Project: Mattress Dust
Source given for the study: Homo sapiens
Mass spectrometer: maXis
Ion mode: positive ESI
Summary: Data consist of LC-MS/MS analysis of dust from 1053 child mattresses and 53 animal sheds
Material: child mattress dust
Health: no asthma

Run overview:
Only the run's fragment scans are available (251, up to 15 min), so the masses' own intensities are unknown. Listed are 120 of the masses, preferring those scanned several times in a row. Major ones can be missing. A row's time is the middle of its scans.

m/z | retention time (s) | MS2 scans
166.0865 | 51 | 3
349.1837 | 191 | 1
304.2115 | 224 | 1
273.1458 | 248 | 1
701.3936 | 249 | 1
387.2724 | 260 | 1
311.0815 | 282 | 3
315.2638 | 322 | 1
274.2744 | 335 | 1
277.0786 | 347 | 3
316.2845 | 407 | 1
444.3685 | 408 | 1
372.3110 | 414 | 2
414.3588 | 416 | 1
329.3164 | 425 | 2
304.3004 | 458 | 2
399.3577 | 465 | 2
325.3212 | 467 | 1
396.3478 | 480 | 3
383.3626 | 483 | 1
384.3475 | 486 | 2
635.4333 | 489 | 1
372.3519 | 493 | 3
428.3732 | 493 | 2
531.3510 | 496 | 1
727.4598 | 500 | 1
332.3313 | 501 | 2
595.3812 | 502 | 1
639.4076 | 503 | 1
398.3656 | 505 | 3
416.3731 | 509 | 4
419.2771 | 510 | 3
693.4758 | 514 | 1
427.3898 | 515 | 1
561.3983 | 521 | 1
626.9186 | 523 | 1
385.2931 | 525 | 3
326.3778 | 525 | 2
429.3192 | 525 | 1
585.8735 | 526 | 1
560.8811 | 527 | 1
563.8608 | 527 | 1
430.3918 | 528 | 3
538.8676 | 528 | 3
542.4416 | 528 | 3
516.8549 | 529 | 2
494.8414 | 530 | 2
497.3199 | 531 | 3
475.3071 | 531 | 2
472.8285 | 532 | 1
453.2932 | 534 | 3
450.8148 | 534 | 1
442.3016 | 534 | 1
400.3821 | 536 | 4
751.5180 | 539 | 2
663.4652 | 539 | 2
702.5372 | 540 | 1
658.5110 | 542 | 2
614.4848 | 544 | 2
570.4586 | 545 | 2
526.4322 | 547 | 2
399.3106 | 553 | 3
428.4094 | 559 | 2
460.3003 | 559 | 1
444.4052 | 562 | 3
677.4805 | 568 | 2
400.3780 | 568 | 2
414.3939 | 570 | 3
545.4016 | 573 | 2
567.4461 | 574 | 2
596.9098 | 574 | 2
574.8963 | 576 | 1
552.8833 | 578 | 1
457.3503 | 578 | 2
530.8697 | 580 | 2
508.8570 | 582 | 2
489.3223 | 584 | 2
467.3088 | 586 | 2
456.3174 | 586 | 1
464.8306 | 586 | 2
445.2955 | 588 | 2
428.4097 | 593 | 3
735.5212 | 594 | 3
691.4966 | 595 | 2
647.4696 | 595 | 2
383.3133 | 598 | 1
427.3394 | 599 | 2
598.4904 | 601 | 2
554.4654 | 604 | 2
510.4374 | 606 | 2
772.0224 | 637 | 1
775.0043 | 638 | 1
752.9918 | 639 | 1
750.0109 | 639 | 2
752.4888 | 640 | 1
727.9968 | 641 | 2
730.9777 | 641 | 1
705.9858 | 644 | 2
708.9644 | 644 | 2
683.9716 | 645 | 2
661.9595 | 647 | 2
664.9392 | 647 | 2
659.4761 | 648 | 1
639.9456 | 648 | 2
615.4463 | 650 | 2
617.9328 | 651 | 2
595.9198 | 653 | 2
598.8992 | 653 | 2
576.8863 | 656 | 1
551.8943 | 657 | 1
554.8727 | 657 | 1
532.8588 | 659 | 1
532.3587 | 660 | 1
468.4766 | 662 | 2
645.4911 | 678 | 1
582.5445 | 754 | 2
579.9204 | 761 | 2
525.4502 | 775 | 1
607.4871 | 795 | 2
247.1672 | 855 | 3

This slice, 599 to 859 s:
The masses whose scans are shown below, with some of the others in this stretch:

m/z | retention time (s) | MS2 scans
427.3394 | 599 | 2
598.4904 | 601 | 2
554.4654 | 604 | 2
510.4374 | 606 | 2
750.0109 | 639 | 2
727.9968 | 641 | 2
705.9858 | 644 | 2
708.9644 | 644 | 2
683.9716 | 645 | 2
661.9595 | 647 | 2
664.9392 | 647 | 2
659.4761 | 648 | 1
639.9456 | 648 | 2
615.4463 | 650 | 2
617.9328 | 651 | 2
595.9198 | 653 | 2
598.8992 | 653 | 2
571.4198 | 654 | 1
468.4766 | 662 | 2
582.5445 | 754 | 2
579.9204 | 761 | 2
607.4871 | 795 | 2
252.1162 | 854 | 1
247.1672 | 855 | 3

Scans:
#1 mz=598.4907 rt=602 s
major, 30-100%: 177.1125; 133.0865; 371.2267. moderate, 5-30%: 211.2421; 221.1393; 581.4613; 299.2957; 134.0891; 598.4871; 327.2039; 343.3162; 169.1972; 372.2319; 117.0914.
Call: [M+NH4]+ of C31H64O9; a weak lead is CCCCCCCCCCCCCCCOCCOCCOCCOCCOCCOCCOCCOCCO or something close to it. Likely class: Organooxygen compounds.
Fragment ions: 598.4871 precursor; 581.4613 C31H65O9+ loss of NH3; 371.2267 C16H35O9+; 299.2957 C19H39O2+; 211.2421 C15H31+; 117.0914 C6H13O2+
Ranked candidates for C31H64O9 [M+NH4]+: CCCCCCCCCCCCCCCOCCOCCOCCOCCOCCOCCOCCOCCO (0.41); other (0.59)

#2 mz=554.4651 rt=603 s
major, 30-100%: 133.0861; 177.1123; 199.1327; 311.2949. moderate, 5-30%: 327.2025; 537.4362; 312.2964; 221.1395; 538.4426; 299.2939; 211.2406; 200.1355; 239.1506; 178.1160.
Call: [M+NH4]+ of C29H60O8; a weak lead is CCCCCCCCCCCCCCCOCCOCCOCCOCCOCCOCCOCCO or something close to it. Likely class: Organooxygen compounds.
Fragment ions: 537.4362 C29H61O8+ loss of NH3; 327.2025 C14H31O8+; 299.2939 C19H39O2+; 239.1506 C10H23O6+; 211.2406 C15H31+; 199.1327 C11H19O3+

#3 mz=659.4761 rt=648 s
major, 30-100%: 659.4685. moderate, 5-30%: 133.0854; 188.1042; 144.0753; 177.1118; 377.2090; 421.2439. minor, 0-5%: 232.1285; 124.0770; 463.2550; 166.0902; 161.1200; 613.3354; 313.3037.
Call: [M+Na]+ of C34H68O10; a weak lead is CCCCCCCCCCCCCCCCCC(=O)OCCOCCOCCOCCOCCOCCOCCOCCO or something close to it. This scan alone may not settle the call.
Fragment ions: 659.4685 precursor; 463.2550 C20H40NaO10+ loss of C14H28

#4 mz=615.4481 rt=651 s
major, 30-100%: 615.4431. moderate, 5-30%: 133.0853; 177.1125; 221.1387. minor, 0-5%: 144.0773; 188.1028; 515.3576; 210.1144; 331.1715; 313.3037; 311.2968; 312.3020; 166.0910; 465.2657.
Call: Likely formula C32H64O9 ([M+Na]+, ion C32H64NaO9+). This ion alone may not settle the call.
Fragment ions: 615.4431 precursor; 515.3576 C26H52NaO8+ loss of C6H12O; 311.2968 C20H39O2+

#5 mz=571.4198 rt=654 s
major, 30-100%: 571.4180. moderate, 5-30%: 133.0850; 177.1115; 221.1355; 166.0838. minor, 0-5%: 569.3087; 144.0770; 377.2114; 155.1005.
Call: Tentative composition C30H60NaO8+. This ion alone may not settle the call.
Fragment ions: 571.4180 precursor; 377.2114 C16H34NaO8+ loss of C14H26

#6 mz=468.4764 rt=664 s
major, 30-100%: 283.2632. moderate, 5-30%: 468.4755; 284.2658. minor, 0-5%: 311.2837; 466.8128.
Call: Tentative composition C30H62NO2+. This scan alone may not settle the call.
Fragment ions: 468.4755 precursor; 283.2632 C18H35O2+ loss of C12H27N

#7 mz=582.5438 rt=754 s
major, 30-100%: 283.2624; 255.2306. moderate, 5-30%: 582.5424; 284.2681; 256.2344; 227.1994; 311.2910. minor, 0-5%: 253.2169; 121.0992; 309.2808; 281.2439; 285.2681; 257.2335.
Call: Tentative composition C36H72NO4+. Likely class: Fatty Acyls.
Fragment ions: 582.5424 precursor; 311.2910 C20H39O2+; 283.2624 C18H35O2+; 255.2306 C16H31O2+; 253.2169 C16H29O2+; 227.1994 C14H27O2+

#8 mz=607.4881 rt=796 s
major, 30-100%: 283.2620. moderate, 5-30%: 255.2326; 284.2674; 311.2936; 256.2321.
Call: Tentative formulas, best first: C32H67N2O8+ 0.16.

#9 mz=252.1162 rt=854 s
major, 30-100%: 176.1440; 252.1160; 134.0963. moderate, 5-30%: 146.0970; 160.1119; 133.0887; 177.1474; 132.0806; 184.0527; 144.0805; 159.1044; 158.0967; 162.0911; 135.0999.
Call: Precursor loses C5H8 to 184.0527. Tentative formulas, best first: C12H18N3OS+ 0.34.

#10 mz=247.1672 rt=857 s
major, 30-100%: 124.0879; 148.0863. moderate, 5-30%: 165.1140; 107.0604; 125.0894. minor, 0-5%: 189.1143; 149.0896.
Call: Tentative composition C12H19N6+.
Fragment ions: 189.1143 C10H13N4+ loss of C2H6N2; 165.1140 C8H13N4+ loss of C4H6N2; 148.0863 C8H10N3+ loss of C4H9N3; 124.0879 C6H10N3+ loss of C6H9N3; 107.0604 C6H7N2+ loss of C6H12N4

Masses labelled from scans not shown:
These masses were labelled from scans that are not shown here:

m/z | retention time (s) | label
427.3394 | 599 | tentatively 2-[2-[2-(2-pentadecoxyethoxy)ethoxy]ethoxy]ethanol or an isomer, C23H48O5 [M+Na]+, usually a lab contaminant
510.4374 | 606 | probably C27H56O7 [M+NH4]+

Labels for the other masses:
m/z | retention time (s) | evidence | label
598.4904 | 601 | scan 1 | tentatively CCCCCCCCCCCCCCCOCCOCCOCCOCCOCCOCCOCCOCCO or an isomer, C31H64O9 [M+NH4]+, usually a lab contaminant
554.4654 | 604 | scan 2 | tentatively CCCCCCCCCCCCCCCOCCOCCOCCOCCOCCOCCOCCO or an isomer, C29H60O8 [M+NH4]+, usually a lab contaminant
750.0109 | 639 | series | probably an ethoxylated polymer, in a series with steps of C2H4O
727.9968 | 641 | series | probably an ethoxylated polymer, in a series with steps of C2H4O
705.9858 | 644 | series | probably an ethoxylated polymer, in a series with steps of C2H4O
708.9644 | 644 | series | probably an ethoxylated polymer, in a series with steps of C2H4O
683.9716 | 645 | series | probably an ethoxylated polymer, in a series with steps of C2H4O
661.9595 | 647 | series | probably an ethoxylated polymer, in a series with steps of C2H4O
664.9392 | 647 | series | probably an ethoxylated polymer, in a series with steps of C2H4O
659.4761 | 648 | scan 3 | tentatively CCCCCCCCCCCCCCCCCC(=O)OCCOCCOCCOCCOCCOCCOCCOCCO or an isomer, C34H68O10 [M+Na]+, usually a lab contaminant
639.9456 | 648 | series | probably an ethoxylated polymer, in a series with steps of C2H4O
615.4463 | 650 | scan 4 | probably C32H64O9 [M+Na]+
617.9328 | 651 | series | probably an ethoxylated polymer, in a series with steps of C2H4O
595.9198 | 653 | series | probably an ethoxylated polymer, in a series with steps of C2H4O
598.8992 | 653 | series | probably an ethoxylated polymer, in a series with steps of C2H4O
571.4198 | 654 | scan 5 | tentatively C30H60NaO8+
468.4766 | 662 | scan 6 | tentatively C30H62NO2+
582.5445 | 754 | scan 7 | tentatively C36H72NO4+
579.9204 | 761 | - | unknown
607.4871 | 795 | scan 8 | unknown
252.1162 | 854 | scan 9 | unknown
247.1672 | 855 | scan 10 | tentatively C12H19N6+